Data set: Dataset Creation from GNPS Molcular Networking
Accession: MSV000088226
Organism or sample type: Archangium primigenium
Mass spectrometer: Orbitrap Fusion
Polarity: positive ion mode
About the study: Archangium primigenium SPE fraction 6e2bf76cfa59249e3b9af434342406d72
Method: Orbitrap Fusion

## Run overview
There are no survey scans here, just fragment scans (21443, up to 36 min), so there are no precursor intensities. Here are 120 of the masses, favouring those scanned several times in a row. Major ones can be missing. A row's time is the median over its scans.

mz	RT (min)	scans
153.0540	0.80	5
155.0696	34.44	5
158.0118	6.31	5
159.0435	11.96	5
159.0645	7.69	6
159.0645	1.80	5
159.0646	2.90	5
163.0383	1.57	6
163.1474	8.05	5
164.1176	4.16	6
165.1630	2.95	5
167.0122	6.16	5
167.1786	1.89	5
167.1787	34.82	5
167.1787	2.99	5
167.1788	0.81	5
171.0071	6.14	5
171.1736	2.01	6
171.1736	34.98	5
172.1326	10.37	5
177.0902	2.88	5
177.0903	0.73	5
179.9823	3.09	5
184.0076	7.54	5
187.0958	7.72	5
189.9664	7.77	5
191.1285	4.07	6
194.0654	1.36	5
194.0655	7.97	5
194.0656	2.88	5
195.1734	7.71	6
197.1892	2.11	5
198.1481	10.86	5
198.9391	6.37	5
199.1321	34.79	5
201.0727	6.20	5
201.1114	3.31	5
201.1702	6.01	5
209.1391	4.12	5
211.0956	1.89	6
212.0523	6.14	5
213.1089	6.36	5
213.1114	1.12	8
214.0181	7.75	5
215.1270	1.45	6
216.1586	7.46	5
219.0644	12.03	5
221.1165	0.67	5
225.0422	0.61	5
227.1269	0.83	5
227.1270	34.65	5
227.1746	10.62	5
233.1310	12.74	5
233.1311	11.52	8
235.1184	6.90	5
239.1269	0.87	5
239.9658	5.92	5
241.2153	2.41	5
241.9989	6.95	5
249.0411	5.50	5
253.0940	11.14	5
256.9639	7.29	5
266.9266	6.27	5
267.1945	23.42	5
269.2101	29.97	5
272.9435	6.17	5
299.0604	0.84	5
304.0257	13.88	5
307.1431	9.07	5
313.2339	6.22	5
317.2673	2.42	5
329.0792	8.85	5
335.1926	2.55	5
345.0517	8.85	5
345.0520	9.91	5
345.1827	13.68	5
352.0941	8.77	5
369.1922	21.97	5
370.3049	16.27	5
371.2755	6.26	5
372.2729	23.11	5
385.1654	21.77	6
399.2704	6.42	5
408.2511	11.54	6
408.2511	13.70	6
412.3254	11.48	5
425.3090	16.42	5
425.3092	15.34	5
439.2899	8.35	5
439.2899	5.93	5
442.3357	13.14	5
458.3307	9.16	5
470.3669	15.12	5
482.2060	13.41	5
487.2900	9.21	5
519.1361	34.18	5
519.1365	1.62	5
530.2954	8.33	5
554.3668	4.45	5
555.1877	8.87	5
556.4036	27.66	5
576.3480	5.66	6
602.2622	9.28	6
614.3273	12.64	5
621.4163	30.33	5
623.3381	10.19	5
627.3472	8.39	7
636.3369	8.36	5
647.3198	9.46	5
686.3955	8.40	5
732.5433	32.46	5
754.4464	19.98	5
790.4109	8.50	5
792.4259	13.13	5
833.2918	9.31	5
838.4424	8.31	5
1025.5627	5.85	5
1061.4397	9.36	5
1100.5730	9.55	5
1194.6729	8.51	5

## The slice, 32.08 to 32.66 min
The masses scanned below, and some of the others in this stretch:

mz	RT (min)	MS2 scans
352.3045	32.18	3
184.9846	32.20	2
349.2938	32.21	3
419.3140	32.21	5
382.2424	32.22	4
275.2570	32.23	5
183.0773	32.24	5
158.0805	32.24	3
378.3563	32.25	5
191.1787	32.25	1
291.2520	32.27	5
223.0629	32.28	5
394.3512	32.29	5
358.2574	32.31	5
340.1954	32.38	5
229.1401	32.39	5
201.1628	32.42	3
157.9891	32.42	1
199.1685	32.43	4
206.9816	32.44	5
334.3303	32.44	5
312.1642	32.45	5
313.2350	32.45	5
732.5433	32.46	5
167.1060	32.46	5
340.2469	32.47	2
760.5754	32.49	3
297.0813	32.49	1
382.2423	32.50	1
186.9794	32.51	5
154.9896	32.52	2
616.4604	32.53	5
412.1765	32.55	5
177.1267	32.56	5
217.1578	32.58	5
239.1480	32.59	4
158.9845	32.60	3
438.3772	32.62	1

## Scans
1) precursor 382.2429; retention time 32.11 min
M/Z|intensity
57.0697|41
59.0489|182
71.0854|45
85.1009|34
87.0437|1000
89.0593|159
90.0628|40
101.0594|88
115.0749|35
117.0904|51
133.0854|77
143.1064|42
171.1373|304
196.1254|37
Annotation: Low-mass fragments fit 171.1373 C10H19O2+, 133.0854 C6H13O3+, 117.0904 C6H13O2+, 101.0594 C5H9O2+, 89.0593 C4H9O2+, 87.0437 C4H7O2+, 59.0489 C3H7O+. Possible markers: 89.0593 (polyethylene glycol unit). Formula candidates: C17H36NO8+, score 0.08. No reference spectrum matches.

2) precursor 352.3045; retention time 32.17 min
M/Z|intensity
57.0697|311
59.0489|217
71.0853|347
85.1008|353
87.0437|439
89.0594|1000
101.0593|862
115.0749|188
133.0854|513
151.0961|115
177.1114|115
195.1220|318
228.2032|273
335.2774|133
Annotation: Tentatively 2-[2-[2-(2-decoxyethoxy)ethoxy]ethoxy]ethanol, CCCCCCCCCCOCCOCCOCCOCCO or a related isomer (C18H38O5, [M+NH4]+). Confidence 0.51. Class: Organooxygen compounds.
Annotated peaks: 335.2774 C18H39O5+ loss of NH3 | 195.1220 C8H19O5+ | 151.0961 C6H15O4+ | 115.0749 C6H11O2+ | 101.0593 C5H9O2+ | 87.0437 C4H7O2+ | 85.1008 C6H13+ | 71.0853 C5H11+ | 59.0489 C3H7O+ | 57.0697 C4H9+

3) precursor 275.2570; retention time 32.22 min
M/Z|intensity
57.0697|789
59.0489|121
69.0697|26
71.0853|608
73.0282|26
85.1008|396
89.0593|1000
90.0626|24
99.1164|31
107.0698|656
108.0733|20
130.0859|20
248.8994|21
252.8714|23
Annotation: Likely 2-(2-dodecoxyethoxy)ethanol, CCCCCCCCCCCCOCCOCCO or a close isomer (C16H34O3, [M+H]+). Confidence 0.77.
Annotated peaks: 107.0698 C4H11O3+ | 85.1008 C6H13+ | 71.0853 C5H11+ | 59.0489 C3H7O+ | 57.0697 C4H9+

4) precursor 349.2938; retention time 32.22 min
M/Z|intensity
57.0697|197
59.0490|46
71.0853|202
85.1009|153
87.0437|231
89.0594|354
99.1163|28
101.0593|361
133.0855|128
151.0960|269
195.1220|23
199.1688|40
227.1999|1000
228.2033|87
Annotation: Tentative composition C19H41O5+. Confidence 0.84. Class: Organooxygen compounds.
Annotated peaks: 151.0960 C6H15O4+ | 101.0593 C5H9O2+ | 87.0437 C4H7O2+ | 85.1009 C6H13+ | 71.0853 C5H11+ | 59.0490 C3H7O+ | 57.0697 C4H9+

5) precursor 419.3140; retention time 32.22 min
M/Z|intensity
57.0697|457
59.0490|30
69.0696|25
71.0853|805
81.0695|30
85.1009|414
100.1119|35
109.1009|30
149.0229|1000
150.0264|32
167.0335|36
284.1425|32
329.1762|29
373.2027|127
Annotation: Formula candidates: C26H43O4+, score 0.75. Under C26H43O4+: peaks explained: 149.0229 C8H5O3+, 85.1009 C6H13+, 71.0853 C5H11+, 57.0697 C4H9+. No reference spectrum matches. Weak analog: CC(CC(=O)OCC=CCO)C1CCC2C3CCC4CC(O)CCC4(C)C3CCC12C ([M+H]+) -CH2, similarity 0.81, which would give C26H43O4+.

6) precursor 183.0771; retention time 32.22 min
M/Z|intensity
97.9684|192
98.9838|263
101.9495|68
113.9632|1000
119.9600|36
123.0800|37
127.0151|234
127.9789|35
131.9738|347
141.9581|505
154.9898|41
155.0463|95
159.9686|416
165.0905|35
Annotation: Tentative composition C6H16O4P+. Some main peaks are unassigned, so the spectrum may be mixed.

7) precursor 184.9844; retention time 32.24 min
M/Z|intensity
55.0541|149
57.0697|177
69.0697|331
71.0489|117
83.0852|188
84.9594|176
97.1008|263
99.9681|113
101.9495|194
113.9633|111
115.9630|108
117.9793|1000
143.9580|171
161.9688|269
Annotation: Formula: undetermined. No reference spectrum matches.

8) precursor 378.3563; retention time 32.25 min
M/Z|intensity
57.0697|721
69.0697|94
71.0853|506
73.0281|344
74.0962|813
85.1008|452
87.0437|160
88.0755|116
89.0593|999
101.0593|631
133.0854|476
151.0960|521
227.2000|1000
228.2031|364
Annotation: Tentative composition C21H48NO4+. Confidence 0.78.
Annotated peaks: 151.0960 C6H15O4+ | 101.0593 C5H9O2+ | 87.0437 C4H7O2+ | 85.1008 C6H13+ | 73.0281 C3H5O2+ | 71.0853 C5H11+ | 69.0697 C5H9+ | 57.0697 C4H9+

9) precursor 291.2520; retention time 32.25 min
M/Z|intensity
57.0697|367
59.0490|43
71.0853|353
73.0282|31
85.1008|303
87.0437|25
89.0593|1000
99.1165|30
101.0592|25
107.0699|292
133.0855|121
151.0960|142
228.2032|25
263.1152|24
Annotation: Tentatively 2-[2-(2-decoxyethoxy)ethoxy]ethanol, CCCCCCCCCCOCCOCCOCCO or a related isomer (C16H34O4, [M+H]+). Confidence 0.55. Class: Organooxygen compounds.
Annotated peaks: 151.0960 C6H15O4+ | 107.0699 C4H11O3+ | 85.1008 C6H13+ | 71.0853 C5H11+ | 59.0490 C3H7O+ | 57.0697 C4H9+

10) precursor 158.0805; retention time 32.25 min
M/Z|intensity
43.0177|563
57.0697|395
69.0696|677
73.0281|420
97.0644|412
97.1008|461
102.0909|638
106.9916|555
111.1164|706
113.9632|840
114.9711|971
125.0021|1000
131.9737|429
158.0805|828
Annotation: Tentative composition C7H12NO3+. This spectrum alone may not be enough to confirm it.

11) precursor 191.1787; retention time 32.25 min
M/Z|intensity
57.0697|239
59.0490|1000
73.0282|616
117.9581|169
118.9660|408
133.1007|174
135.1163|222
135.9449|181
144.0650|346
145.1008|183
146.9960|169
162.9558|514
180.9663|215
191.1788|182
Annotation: Tentative composition C14H23+. This spectrum alone may not be enough to confirm it. Some main peaks are unassigned, so the spectrum may be mixed.

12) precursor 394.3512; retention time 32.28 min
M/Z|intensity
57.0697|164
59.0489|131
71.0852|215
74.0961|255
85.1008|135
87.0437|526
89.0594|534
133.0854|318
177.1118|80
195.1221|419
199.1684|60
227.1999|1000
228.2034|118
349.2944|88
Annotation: Tentative composition C21H48NO5+. Confidence 0.84.
Annotated peaks: 349.2944 C19H41O5+ loss of C2H7N | 199.1684 C12H23O2+ | 195.1221 C8H19O5+ | 87.0437 C4H7O2+ | 85.1008 C6H13+ | 71.0852 C5H11+ | 59.0489 C3H7O+ | 57.0697 C4H9+

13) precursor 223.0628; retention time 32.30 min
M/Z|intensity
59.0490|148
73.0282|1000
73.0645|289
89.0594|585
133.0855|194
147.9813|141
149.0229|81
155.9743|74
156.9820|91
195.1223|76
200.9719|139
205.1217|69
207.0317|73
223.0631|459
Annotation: Low-mass fragments fit 133.0855 C6H13O3+, 89.0594 C4H9O2+, 73.0645 C4H9O+, 73.0282 C3H5O2+, 59.0490 C3H7O+. Possible markers: 133.0855 (polyethylene glycol unit), 89.0594 (polyethylene glycol unit). Formula: undetermined. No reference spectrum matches.

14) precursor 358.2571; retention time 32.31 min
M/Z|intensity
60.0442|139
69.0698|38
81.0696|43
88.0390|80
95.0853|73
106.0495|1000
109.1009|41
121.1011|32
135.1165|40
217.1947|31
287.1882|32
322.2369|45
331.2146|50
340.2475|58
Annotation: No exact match. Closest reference: 3-hydroxyhexadecanoyl serine, CCCCCCCCCCCCCC(O)CC(=O)NC(CO)C(=O)O ([M+H]+ 360.2744), shifted by -2.0157 (-H2). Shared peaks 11, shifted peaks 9. Likely C19H35NO5, observed as [M+H]+. Suggests two fewer hydrogens (one more ring or double bond). The link is tentative.
Annotated peaks: 340.2475 C19H34NO4+ loss of H2O | 322.2369 C19H32NO3+ loss of 2 H2O | 217.1947 C16H25+ | 135.1165 C10H15+ | 121.1011 C9H13+ | 109.1009 C8H13+ | 106.0495 C3H8NO3+ | 95.0853 C7H11+ | 88.0390 C3H6NO2+ | 81.0696 C6H9+ | 69.0698 C5H9+ | 60.0442 C2H6NO+

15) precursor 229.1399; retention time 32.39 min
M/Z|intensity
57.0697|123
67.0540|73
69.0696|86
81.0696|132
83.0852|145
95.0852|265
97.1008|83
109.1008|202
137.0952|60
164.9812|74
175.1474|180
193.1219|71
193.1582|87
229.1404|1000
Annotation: Likely formula C10H22O4 ([M+Na]+, ion C10H22NaO4+). Another ion of the same compound would help confirm this. Confidence 0.91.
Annotated peaks: 229.1404 C10H22NaO4+ (precursor) | 137.0952 C9H13O+ | 109.1008 C8H13+ | 97.1008 C7H13+ | 95.0852 C7H11+ | 83.0852 C6H11+ | 81.0696 C6H9+ | 69.0696 C5H9+ | 67.0540 C5H7+ | 57.0697 C4H9+

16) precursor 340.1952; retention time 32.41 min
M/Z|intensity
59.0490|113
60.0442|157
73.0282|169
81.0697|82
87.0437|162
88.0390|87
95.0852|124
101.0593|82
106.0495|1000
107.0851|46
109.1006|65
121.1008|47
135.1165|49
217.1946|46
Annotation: Tentative composition C14H30NO8+. This scan alone may not settle the call. Confidence 0.88.
Annotated peaks: 135.1165 C10H15+ | 121.1008 C9H13+ | 109.1006 C8H13+ | 107.0851 C8H11+ | 101.0593 C5H9O2+ | 95.0852 C7H11+ | 87.0437 C4H7O2+ | 81.0697 C6H9+ | 73.0282 C3H5O2+ | 59.0490 C3H7O+

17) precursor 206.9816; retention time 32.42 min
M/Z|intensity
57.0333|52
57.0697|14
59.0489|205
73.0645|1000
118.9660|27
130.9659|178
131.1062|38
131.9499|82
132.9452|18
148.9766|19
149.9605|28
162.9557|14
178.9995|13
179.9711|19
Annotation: Formula: undetermined. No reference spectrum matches.

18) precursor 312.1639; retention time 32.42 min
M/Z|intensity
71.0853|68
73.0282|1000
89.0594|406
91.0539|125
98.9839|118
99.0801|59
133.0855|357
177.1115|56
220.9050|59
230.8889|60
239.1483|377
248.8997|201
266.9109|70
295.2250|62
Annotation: Likely formula C12H22O8 ([M+NH4]+, ion C12H26NO8+). Confidence 0.77.
Annotated peaks: 239.1483 C10H23O6+ loss of C2H3NO2 | 177.1115 C8H17O4+ | 133.0855 C6H13O3+ | 99.0801 C6H11O+ | 91.0539 C7H7+ | 89.0594 C4H9O2+ | 73.0282 C3H5O2+ | 71.0853 C5H11+
Structure candidates for C12H22O8 [M+NH4]+, most likely first: O=COCCOCCOCCOCCOCCOC=O (in silico), p=14% | O=C(O)CCOCCOCCOCCOCCC(=O)O, p=7% | none of these, p=79%

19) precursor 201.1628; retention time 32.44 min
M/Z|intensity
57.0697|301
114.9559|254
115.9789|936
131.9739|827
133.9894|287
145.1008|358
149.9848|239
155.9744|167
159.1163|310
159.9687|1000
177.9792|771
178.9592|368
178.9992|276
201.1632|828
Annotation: Tentative composition C15H21+. Some main peaks are unassigned, so the spectrum may be mixed.

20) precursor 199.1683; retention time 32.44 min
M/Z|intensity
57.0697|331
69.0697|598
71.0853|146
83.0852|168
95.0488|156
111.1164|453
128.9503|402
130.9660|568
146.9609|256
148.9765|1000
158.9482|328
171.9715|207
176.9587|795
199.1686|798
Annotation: Likely formula C12H22O2 ([M+H]+, ion C12H23O2+). Some main peaks are unassigned, so the spectrum may be mixed.

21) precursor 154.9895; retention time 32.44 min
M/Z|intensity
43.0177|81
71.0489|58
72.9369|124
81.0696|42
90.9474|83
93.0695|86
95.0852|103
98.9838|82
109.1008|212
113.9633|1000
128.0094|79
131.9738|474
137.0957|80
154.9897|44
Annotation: Likely iron adduct ion: FeC4H7N2O+. Confidence 0.92.

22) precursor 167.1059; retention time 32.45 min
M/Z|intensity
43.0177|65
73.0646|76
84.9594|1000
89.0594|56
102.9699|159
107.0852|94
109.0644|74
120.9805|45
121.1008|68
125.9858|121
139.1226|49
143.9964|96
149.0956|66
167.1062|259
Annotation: Tentative composition C10H15O2+. Some main peaks are unassigned, so the spectrum may be mixed.

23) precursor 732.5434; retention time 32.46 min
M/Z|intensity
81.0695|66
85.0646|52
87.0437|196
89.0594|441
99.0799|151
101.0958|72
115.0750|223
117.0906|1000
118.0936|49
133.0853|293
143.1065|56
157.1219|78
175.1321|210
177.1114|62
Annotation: Likely formula C36H74O13 ([M+NH4]+, ion C36H78NO13+). Confidence 0.79. Class: Organooxygen compounds.
Annotated peaks: 177.1114 C8H17O4+ | 175.1321 C9H19O3+ | 157.1219 C9H17O2+ | 143.1065 C8H15O2+ | 133.0853 C6H13O3+ | 117.0906 C6H13O2+ | 115.0750 C6H11O2+ | 101.0958 C6H13O+ | 99.0799 C6H11O+ | 89.0594 C4H9O2+ | 87.0437 C4H7O2+ | 85.0646 C5H9O+ | 81.0695 C6H9+

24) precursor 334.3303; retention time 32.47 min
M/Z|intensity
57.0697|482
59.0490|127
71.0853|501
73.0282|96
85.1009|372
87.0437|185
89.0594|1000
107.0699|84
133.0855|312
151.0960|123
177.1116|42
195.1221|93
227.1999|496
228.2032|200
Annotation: Likely formula C19H40O3 ([M+NH4]+, ion C19H44NO3+). Confidence 0.80.
Annotated peaks: 107.0699 C4H11O3+ | 87.0437 C4H7O2+ | 85.1009 C6H13+ | 73.0282 C3H5O2+ | 71.0853 C5H11+ | 59.0490 C3H7O+ | 57.0697 C4H9+
Structure candidates for C19H40O3 [M+NH4]+, most likely first: 2-(2-pentadecoxyethoxy)ethanol, CCCCCCCCCCCCCCCOCCOCCO, p=46% | none of these, p=54%

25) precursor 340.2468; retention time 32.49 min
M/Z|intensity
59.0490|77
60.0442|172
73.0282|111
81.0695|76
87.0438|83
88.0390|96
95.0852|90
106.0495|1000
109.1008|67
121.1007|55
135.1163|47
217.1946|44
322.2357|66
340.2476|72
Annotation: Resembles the [M+H-H2O]+ spectrum of 3-hydroxylauroyl serine (CCCCCCCCCC(O)CC(=O)NC(CO)C(=O)O, m/z 286.2013); the precursor differs by +C4H6. (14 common, 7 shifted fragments) That gives C19H34NO4+. The formula is firmer than the structure.
Annotated peaks: 340.2476 C19H34NO4+ (precursor) | 322.2357 C19H32NO3+ loss of H2O | 217.1946 C16H25+ | 135.1163 C10H15+ | 121.1007 C9H13+ | 109.1008 C8H13+ | 106.0495 C3H8NO3+ | 95.0852 C7H11+ | 88.0390 C3H6NO2+ | 81.0695 C6H9+ | 60.0442 C2H6NO+ | 59.0490 C3H7O+

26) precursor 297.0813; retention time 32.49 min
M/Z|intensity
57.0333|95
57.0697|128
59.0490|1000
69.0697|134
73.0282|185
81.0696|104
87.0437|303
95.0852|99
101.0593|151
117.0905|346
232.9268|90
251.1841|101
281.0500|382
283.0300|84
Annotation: Low-mass fragments fit 101.0593 C5H9O2+, 95.0852 C7H11+, 87.0437 C4H7O2+, 81.0696 C6H9+, 73.0282 C3H5O2+, 69.0697 C5H9+, 59.0490 C3H7O+, 57.0697 C4H9+, 57.0333 C3H5O+. Formula: undetermined. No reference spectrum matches.

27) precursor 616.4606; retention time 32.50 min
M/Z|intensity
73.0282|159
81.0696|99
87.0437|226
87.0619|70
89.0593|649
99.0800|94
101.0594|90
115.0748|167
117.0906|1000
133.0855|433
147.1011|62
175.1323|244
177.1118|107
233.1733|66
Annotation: Likely PPG (10), CC(O)COC(C)COC(C)COC(C)COC(C)COC(C)COC(C)COC(C)COC(C)COC(C)CO or a close isomer (C30H62O11, [M+NH4]+). Confidence 0.85. Class: Organooxygen compounds.
Annotated peaks: 233.1733 C12H25O4+ | 177.1118 C8H17O4+ | 175.1323 C9H19O3+ | 147.1011 C7H15O3+ | 133.0855 C6H13O3+ | 117.0906 C6H13O2+ | 115.0748 C6H11O2+ | 101.0594 C5H9O2+ | 99.0800 C6H11O+ | 89.0593 C4H9O2+ | 87.0437 C4H7O2+ | 81.0696 C6H9+ | 73.0282 C3H5O2+
Structure candidates for C30H62O11 [M+NH4]+, most likely first: PPG (10), CC(O)COC(C)COC(C)COC(C)COC(C)COC(C)COC(C)COC(C)COC(C)COC(C)CO, p=23% | CC(O)COC(C)COC(C)COC(C)COC(C)COCC(C)OCC(C)OCC(C)OCC(C)OCC(C)O, p=5% | none of these, p=72%

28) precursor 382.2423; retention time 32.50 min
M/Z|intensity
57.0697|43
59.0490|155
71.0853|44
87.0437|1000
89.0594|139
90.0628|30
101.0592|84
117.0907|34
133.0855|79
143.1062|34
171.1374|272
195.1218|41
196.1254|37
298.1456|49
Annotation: Formula candidates: C17H36NO8+, score 0.63. Top candidate: [M+NH4]+ of C17H32O8. Under C17H36NO8+: assigned ions: 195.1218 C8H19O5+, 171.1374 C10H19O2+, 133.0855 C6H13O3+, 101.0592 C5H9O2+, 89.0594 C4H9O2+, 87.0437 C4H7O2+, 71.0853 C5H11+, 59.0490 C3H7O+, 57.0697 C4H9+. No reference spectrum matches.

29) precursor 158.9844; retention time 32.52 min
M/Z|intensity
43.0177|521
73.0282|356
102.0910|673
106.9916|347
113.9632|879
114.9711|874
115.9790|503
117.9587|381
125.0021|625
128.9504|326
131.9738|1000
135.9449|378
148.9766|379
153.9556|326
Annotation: Likely iron adduct ion: FeC3H7N2O2+. Confidence 0.97.

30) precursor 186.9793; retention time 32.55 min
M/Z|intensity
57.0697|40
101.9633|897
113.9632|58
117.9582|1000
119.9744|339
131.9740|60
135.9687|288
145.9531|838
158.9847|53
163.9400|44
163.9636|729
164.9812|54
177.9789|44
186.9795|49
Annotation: Reads as inorganic or metal-containing ion. Confidence 0.80.

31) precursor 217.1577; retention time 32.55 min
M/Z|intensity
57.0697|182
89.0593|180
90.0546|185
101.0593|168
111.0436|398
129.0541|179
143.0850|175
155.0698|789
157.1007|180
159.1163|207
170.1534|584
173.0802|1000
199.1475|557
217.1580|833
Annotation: Tentative composition C15H21O+.

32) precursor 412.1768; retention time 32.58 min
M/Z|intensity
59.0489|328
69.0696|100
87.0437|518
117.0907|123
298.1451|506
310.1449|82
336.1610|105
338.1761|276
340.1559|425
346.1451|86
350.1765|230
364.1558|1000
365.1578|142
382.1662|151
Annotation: Mass differences fit CH2O to 382.1662, C2H2O3 to 338.1761. Low-mass fragments fit 117.0907 C6H13O2+, 87.0437 C4H7O2+, 69.0696 C5H9+, 59.0489 C3H7O+. Formula candidates: C22H27N3O3P+, score 0.68. Top candidate: [M+H]+ of C22H26N3O3P. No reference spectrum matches.

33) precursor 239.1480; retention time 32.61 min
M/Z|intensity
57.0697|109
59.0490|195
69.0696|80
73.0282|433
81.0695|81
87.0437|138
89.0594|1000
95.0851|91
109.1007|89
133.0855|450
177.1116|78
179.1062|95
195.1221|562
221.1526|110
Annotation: Tentatively pentaethylene glycol, OCCOCCOCCOCCOCCO or a related isomer (C10H22O6, [M+H]+). Confidence 0.56. Class: Organooxygen compounds.
Annotated peaks: 195.1221 C8H19O5+ loss of C2H4O | 177.1116 C8H17O4+ loss of C2H6O2 | 133.0855 C6H13O3+ | 109.1007 C8H13+ | 95.0851 C7H11+ | 89.0594 C4H9O2+ | 87.0437 C4H7O2+ | 81.0695 C6H9+ | 73.0282 C3H5O2+ | 69.0696 C5H9+ | 59.0490 C3H7O+ | 57.0697 C4H9+
Structure candidates for C10H22O6 [M+H]+, most likely first: pentaethylene glycol, OCCOCCOCCOCCOCCO, p=42% | none of these, p=58%

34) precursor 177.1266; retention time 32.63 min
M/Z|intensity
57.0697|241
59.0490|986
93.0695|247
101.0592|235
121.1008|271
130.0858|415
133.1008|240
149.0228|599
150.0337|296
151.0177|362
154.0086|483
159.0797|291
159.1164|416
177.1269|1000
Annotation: Likely formula C12H16O ([M+H]+, ion C12H17O+).

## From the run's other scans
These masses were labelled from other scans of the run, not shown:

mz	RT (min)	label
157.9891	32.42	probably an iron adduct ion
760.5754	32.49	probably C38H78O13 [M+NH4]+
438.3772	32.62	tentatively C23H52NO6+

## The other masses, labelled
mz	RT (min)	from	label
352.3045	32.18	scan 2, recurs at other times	tentatively 2-[2-[2-(2-decoxyethoxy)ethoxy]ethoxy]ethanol or an isomer, C18H38O5 [M+NH4]+, usually a lab contaminant (perhaps background, or a peak's tail)
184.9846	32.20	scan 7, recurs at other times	not assigned (perhaps background, or a peak's tail)
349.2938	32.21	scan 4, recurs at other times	tentatively C19H41O5+ (perhaps background, or a peak's tail)
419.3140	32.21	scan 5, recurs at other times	not assigned (perhaps background, or a peak's tail)
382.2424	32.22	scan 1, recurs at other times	not assigned (perhaps background, or a peak's tail)
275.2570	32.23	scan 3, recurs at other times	likely 2-(2-dodecoxyethoxy)ethanol or an isomer, C16H34O3 [M+H]+, usually a lab contaminant (perhaps background, or a peak's tail)
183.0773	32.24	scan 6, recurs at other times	tentatively C6H16O4P+ (the spectrum may be mixed) (perhaps background, or a peak's tail)
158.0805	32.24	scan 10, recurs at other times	tentatively C7H12NO3+ (perhaps background, or a peak's tail)
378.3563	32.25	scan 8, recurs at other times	tentatively C21H48NO4+ (perhaps background, or a peak's tail)
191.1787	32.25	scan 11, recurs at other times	tentatively C14H23+ (the spectrum may be mixed) (perhaps background, or a peak's tail)
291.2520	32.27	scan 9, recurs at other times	tentatively 2-[2-(2-decoxyethoxy)ethoxy]ethanol or an isomer, C16H34O4 [M+H]+, usually a lab contaminant (perhaps background, or a peak's tail)
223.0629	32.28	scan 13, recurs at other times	not assigned (perhaps background, or a peak's tail)
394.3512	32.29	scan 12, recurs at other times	tentatively C21H48NO5+ (perhaps background, or a peak's tail)
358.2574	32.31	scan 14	probably C19H35NO5 [M+H]+
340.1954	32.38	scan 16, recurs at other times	tentatively C14H30NO8+ (perhaps background, or a peak's tail)
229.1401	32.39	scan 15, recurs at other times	probably C10H22O4 [M+Na]+ (perhaps background, or a peak's tail)
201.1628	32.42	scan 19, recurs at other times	tentatively C15H21+ (the spectrum may be mixed) (perhaps background, or a peak's tail)
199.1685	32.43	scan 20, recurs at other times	probably C12H22O2 [M+H]+ (the spectrum may be mixed) (perhaps background, or a peak's tail)
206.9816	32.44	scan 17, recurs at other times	not assigned (perhaps background, or a peak's tail)
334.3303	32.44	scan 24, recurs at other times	probably C19H40O3 [M+NH4]+ (perhaps background, or a peak's tail)
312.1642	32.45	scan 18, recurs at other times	probably C12H22O8 [M+NH4]+ (perhaps background, or a peak's tail)
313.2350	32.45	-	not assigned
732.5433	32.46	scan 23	probably C36H74O13 [M+NH4]+
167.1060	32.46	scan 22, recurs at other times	tentatively C10H15O2+ (the spectrum may be mixed) (perhaps background, or a peak's tail)
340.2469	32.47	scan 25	C19H34NO4+
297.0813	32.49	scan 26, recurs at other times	not assigned (perhaps background, or a peak's tail)
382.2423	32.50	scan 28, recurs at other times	not assigned (perhaps background, or a peak's tail)
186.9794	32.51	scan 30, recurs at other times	probably an inorganic or metal-containing ion (perhaps background, or a peak's tail)
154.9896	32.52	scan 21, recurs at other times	probably an iron adduct ion (perhaps background, or a peak's tail)
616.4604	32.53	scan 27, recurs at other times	likely PPG (10) or an isomer, C30H62O11 [M+NH4]+, usually a lab contaminant (perhaps background, or a peak's tail)
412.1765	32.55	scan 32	not assigned
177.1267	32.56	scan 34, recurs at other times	probably C12H16O [M+H]+ (perhaps background, or a peak's tail)
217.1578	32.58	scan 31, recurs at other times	tentatively C15H21O+ (perhaps background, or a peak's tail)
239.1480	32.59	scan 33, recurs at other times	tentatively pentaethylene glycol or an isomer, C10H22O6 [M+H]+, usually a lab contaminant (perhaps background, or a peak's tail)
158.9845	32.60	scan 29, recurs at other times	probably an iron adduct ion (perhaps background, or a peak's tail)